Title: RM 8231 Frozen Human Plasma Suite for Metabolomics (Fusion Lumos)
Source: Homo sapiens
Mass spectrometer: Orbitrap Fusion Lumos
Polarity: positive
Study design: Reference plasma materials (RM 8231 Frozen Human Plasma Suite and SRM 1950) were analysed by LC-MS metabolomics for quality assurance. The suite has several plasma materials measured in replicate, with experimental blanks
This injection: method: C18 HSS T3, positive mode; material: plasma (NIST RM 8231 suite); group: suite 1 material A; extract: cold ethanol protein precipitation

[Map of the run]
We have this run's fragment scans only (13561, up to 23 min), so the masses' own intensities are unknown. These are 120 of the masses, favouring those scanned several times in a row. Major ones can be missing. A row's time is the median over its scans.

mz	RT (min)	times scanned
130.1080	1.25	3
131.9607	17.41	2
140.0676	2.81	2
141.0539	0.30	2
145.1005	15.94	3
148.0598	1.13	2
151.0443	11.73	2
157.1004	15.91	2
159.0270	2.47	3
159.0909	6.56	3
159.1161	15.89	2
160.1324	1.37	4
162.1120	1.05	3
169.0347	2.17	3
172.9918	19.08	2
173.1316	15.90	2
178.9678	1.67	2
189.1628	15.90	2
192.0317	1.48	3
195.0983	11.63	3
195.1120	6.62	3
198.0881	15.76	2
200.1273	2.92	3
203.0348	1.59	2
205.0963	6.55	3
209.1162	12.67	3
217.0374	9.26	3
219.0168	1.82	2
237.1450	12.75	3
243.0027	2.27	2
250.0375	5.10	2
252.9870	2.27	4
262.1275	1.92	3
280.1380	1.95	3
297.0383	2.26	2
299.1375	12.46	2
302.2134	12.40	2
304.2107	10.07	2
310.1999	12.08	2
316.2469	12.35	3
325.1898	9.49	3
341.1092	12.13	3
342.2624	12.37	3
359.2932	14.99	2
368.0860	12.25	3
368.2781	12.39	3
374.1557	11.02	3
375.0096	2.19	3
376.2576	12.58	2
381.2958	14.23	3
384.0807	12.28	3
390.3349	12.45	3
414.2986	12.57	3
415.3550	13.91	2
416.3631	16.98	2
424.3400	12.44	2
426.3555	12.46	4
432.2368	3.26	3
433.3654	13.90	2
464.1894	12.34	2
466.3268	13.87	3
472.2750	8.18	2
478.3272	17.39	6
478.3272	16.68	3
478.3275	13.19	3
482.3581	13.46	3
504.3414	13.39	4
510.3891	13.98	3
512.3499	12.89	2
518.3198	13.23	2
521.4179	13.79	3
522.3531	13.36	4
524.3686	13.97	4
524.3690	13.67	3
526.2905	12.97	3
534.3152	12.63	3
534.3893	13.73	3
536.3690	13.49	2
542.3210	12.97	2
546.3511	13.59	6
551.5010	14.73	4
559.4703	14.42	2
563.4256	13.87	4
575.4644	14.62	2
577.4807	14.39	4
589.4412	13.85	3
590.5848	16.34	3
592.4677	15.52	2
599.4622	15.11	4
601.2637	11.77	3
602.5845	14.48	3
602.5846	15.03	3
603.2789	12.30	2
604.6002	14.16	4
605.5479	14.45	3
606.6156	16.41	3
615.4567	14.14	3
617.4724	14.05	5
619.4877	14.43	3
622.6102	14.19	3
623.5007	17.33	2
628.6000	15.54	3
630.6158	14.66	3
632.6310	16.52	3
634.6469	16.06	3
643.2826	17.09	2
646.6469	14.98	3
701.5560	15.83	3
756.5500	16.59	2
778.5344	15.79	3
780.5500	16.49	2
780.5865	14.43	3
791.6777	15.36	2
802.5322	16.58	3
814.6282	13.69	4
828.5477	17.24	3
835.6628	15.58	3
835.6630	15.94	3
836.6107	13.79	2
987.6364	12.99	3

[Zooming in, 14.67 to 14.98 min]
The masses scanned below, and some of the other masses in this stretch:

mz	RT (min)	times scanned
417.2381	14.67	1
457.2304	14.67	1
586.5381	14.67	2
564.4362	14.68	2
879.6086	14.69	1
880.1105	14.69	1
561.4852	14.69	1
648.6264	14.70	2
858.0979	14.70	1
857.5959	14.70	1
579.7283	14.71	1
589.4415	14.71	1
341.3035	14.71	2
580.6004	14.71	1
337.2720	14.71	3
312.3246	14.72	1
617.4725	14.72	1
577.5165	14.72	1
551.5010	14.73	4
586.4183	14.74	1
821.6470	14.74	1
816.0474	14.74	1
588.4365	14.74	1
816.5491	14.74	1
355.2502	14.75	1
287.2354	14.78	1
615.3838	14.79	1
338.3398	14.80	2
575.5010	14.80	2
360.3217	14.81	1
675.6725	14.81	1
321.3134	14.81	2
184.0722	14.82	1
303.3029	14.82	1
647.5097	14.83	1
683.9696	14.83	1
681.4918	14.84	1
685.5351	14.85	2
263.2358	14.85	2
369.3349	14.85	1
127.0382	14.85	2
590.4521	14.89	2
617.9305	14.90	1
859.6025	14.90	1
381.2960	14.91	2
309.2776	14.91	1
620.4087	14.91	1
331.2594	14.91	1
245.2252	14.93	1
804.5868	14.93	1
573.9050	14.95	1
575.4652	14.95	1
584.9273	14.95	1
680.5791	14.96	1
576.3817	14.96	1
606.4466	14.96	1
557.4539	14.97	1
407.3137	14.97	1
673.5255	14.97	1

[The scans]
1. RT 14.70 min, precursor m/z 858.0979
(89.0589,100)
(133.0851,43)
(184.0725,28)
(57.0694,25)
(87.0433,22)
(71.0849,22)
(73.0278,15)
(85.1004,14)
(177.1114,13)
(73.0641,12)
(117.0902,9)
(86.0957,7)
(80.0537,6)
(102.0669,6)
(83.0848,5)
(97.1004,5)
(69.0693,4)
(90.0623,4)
Low-mass fragments fit 133.0851 C6H13O3+, 89.0589 C4H9O2+, 87.0433 C4H7O2+, 71.0849 C5H11+, 57.0694 C4H9+.

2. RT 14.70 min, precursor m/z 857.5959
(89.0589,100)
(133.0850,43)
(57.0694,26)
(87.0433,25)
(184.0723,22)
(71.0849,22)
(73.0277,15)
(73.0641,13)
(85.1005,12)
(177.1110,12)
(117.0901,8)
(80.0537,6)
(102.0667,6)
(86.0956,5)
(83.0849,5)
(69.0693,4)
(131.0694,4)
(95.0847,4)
Ion formula probably C46H86N2O10P+. Another ion of the same compound would help confirm this. Estimated probability 0.50.

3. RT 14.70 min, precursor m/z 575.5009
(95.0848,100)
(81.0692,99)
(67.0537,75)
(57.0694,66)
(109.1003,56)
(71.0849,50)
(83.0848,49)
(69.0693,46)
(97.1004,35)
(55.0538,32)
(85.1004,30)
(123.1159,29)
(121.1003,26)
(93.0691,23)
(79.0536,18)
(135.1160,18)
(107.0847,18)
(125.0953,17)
Composition C37H67O4+; not identified further. Estimated probability 1.00.

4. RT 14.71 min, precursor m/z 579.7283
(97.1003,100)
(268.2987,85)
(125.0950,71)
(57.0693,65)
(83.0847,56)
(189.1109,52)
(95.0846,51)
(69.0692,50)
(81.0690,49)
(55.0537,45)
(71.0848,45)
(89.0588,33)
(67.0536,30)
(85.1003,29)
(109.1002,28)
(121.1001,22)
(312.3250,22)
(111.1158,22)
Low-mass fragments fit 125.0950 C8H13O+, 97.1003 C7H13+, 95.0846 C7H11+, 83.0847 C6H11+, 57.0693 C4H9+.

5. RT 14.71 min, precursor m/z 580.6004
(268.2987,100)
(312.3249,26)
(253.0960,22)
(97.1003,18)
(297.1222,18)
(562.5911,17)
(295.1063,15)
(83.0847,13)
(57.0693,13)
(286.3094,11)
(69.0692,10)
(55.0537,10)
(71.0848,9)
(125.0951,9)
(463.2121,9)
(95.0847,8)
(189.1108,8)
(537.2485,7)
Ion formula probably C38H78NO2+. Estimated probability 0.89.
Possible structures for C38H77NO2 [M+H]+ (probability): N-[(2S,3R)-3-hydroxyoctadecan-2-yl]icosanamide, CCCCCCCCCCCCCCCCCCCC(=O)NC(C)C(O)CCCCCCCCCCCCCCC (15%); something else (85%)

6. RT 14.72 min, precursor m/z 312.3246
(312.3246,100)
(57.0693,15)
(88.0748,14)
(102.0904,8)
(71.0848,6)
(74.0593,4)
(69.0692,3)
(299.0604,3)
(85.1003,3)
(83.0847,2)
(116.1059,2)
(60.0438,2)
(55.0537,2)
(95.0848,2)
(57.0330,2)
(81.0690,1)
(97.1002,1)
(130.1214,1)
Composition C20H42NO+; not identified further. Estimated probability 1.00.

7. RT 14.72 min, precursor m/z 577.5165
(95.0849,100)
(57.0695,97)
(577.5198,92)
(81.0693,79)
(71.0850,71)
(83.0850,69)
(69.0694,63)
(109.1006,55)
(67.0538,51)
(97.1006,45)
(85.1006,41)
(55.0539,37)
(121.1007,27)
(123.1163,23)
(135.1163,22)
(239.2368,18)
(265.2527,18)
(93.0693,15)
C37H70O5, seen as [M+H-H2O]+: DG 34:1.

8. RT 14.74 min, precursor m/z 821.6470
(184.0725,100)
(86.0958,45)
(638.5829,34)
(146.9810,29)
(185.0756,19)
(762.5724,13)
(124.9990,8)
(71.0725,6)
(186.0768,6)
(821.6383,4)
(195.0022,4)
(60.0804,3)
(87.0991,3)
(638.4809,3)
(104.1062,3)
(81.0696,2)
Composition C46H91N2NaO6P+; not identified further. Estimated probability 0.94.

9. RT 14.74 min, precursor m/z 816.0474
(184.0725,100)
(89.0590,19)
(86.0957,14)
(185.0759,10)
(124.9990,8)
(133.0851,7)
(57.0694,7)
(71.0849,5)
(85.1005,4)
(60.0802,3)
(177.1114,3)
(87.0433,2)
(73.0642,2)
Low-mass fragments fit 133.0851 C6H13O3+, 89.0590 C4H9O2+, 86.0957 C5H12N+, 71.0849 C5H11+, 57.0694 C4H9+.

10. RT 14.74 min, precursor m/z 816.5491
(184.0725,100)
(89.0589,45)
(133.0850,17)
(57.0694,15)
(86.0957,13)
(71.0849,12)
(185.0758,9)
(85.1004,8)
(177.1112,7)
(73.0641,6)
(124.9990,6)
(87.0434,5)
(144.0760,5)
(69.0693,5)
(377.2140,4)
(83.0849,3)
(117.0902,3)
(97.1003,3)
Ion formula probably C45H80NNaO8P+. Another ion of the same compound would help confirm this. Estimated probability 0.57.

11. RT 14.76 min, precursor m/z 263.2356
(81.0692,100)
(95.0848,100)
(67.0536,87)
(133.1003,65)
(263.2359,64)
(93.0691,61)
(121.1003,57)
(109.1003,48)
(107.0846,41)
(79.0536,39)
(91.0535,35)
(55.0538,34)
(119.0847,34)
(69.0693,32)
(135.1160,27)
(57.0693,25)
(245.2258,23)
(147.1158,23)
Composition C18H31O+; not identified further. Estimated probability 1.00.

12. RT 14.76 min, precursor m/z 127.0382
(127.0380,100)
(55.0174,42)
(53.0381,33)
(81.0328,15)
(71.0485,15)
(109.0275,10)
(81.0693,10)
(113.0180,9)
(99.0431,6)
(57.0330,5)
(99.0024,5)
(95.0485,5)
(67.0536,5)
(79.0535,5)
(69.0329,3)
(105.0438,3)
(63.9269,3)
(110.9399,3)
Composition C6H7O3+; not identified further. Estimated probability 0.99.

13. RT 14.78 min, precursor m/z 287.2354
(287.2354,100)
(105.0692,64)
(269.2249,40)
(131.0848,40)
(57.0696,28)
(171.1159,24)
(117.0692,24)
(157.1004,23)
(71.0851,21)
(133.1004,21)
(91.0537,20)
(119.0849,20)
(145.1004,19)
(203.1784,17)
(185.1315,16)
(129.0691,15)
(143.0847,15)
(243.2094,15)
Composition C20H31O+; not identified further. Estimated probability 1.00.

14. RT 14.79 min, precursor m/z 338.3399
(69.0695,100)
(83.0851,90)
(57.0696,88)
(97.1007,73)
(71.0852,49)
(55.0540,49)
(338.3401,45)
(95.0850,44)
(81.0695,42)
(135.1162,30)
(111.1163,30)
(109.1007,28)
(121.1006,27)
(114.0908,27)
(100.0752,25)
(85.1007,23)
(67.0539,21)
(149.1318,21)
Composition C22H44NO+; not identified further. Possibly formed in the source. Estimated probability 1.00.

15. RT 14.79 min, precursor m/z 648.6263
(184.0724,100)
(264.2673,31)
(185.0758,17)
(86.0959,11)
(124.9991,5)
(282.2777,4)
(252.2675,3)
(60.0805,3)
Level 3: Cer 18:1;O2/24:1 | C42H81NO3 | [M+H]+.

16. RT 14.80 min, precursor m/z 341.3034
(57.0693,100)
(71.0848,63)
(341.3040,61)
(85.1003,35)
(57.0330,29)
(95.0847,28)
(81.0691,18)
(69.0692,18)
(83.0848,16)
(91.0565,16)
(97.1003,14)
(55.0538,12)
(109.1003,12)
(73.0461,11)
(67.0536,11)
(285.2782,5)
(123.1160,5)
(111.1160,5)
Composition C21H41O3+; not identified further. Estimated probability 1.00.

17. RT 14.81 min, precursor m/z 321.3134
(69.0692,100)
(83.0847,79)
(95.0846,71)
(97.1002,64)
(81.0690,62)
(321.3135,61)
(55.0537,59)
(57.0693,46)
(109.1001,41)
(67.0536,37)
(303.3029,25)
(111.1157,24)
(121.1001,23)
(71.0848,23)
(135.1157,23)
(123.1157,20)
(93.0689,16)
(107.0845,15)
Composition C22H41O+; not identified further. Possibly formed in the source. Estimated probability 1.00.

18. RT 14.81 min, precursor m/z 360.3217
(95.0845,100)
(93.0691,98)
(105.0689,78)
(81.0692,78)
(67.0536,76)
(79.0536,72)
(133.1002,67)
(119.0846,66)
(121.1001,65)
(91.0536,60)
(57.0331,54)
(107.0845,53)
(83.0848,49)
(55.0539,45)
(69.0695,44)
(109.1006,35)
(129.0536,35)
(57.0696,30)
Composition C22H43NNaO+; not identified further. Another ion of the same compound would help confirm this. Estimated probability 0.94.

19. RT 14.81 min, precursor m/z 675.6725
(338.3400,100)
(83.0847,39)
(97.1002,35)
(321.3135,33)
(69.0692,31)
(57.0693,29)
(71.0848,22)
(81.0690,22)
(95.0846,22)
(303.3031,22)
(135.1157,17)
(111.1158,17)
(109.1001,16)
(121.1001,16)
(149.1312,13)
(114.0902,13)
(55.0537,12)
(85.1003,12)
Composition C44H87N2O2+; not identified further. Estimated probability 0.99.

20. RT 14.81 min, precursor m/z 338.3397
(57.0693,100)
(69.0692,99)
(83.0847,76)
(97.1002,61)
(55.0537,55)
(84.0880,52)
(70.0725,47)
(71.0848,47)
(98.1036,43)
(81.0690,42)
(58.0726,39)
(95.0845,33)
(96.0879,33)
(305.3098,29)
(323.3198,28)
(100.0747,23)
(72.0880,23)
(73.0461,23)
Composition C22H44NO+; not identified further. Possibly formed in the source. Estimated probability 0.98.

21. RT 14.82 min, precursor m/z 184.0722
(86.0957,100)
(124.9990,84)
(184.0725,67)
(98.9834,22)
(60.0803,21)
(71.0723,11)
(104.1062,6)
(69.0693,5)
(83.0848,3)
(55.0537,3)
Composition C5H15NO4P+; not identified further. Estimated probability 1.00.

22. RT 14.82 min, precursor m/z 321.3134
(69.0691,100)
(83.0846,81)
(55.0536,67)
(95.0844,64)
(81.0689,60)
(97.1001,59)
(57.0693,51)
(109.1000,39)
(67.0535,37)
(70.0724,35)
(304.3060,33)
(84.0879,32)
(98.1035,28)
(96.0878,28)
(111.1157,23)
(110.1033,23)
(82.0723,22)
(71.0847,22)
Composition C22H41O+; not identified further. Possibly formed in the source. Estimated probability 1.00.

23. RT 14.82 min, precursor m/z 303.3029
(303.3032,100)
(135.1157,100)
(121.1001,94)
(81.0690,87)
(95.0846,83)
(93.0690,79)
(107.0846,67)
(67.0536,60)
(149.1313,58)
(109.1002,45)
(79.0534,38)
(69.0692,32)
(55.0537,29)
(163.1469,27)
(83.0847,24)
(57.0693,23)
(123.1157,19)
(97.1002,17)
Composition C22H39+; not identified further. Possibly formed in the source. Estimated probability 0.98.

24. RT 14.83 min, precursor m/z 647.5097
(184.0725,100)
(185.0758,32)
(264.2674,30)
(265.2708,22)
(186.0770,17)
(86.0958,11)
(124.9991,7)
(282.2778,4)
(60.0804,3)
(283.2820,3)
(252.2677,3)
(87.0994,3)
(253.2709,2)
Fragments are those of a sphingomyelin. Mass fits SM 30:1;O2, C35H71N2O6P, as [M+H]+.

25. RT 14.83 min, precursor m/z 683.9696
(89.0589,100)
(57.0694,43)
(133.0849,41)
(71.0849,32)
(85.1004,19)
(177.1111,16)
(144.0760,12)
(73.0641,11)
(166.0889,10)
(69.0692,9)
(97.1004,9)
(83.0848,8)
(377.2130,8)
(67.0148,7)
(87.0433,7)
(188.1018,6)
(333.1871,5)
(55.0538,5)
Low-mass fragments fit 133.0849 C6H13O3+, 89.0589 C4H9O2+, 85.1004 C6H13+, 71.0849 C5H11+, 57.0694 C4H9+.

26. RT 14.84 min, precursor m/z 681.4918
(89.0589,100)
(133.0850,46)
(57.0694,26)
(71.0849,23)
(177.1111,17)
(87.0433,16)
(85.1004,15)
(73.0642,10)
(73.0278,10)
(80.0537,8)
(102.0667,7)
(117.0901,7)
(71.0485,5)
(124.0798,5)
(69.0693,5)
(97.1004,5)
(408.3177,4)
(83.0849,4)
Low-mass fragments fit 133.0850 C6H13O3+, 89.0589 C4H9O2+, 87.0433 C4H7O2+, 71.0849 C5H11+, 57.0694 C4H9+. Candidate ion formulas, none certain: C39H69O9+ 0.61. Top candidate: [M+H]+ of C39H68O9.

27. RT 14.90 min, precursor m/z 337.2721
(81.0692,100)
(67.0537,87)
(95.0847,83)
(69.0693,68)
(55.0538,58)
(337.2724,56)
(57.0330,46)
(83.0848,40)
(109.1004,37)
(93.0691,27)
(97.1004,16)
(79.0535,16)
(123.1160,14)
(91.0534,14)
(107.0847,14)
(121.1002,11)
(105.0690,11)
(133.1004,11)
Composition C21H37O3+; not identified further. Estimated probability 1.00.

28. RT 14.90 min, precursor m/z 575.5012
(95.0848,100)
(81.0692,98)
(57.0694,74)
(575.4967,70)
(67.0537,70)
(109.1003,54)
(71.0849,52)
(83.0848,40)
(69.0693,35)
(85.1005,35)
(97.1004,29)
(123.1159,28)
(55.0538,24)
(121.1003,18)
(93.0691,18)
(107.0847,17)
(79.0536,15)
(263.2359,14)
Composition C37H67O4+; not identified further. Estimated probability 1.00.

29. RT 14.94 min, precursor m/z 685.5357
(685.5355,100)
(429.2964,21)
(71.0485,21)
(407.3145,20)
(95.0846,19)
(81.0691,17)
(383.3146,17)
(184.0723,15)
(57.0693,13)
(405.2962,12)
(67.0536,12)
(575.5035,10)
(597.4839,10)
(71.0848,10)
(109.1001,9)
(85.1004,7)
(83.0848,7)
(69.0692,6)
Low-mass fragments fit 95.0846 C7H11+, 81.0691 C6H9+, 71.0485 C4H7O+, 67.0536 C5H7+, 57.0693 C4H9+.

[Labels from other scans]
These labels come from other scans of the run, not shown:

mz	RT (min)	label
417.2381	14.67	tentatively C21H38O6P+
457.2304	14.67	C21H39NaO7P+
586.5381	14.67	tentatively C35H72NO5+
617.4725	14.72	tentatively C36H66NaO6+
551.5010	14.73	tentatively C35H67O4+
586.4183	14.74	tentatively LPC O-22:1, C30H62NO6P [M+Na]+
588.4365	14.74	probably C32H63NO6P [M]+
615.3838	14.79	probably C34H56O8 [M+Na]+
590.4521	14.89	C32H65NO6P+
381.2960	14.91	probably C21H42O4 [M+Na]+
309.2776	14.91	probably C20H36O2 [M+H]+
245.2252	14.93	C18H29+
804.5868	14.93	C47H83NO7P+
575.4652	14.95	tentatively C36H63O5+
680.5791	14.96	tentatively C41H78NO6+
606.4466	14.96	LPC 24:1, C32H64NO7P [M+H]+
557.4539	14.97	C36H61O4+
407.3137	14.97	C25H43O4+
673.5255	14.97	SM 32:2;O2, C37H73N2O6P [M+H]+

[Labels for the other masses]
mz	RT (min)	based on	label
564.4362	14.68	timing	probably [M+H]+ of the molecule that gives 586.4183 (tentatively LPC O-22:1)
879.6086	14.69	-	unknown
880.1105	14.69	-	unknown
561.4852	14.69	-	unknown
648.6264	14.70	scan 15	Cer 18:1;O2/24:1, C42H81NO3 [M+H]+
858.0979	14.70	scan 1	unknown
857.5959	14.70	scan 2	tentatively C46H86N2O10P+
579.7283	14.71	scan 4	unknown
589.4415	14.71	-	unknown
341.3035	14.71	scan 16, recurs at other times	C21H41O3+ (perhaps background, or a peak's tail)
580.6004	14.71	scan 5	tentatively C38H78NO2+
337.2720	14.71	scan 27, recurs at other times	C21H37O3+ (perhaps background, or a peak's tail)
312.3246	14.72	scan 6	C20H42NO+
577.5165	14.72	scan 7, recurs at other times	putatively DG 34:1, C37H70O5 [M+H-H2O]+ (perhaps background, or a peak's tail)
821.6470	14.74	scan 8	C46H91N2NaO6P+
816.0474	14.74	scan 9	unknown
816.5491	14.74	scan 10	tentatively C45H80NNaO8P+
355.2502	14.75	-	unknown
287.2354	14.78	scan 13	C20H31O+
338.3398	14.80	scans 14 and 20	C22H44NO+
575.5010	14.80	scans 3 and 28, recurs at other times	C37H67O4+ (perhaps background, or a peak's tail)
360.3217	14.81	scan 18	probably C22H43NNaO+
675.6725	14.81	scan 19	C44H87N2O2+
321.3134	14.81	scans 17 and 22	C22H41O+
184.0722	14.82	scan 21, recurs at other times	C5H15NO4P+ (perhaps background, or a peak's tail)
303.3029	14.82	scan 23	C22H39+
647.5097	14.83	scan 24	SM 30:1;O2, C35H71N2O6P [M+H]+
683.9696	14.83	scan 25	unknown
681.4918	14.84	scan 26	unknown
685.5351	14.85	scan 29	unknown
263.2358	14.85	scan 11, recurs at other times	C18H31O+ (perhaps background, or a peak's tail)
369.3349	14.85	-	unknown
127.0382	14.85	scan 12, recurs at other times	C6H7O3+ (perhaps background, or a peak's tail)
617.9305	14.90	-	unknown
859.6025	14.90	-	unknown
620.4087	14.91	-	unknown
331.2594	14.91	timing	probably [M+Na]+ of the molecule that gives 309.2776 (C20H36O2)
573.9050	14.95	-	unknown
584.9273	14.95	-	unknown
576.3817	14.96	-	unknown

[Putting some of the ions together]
- At 14.74 min, 2 masses probably come from one molecule, tentatively LPC O-22:1 (C30H62NO6P): 586.4183 [M+Na]+ and 564.4362 [M+H]+.
- At 14.91 min, 2 masses probably come from one molecule, C20H36O2: 309.2776 [M+H]+ and 331.2594 [M+Na]+.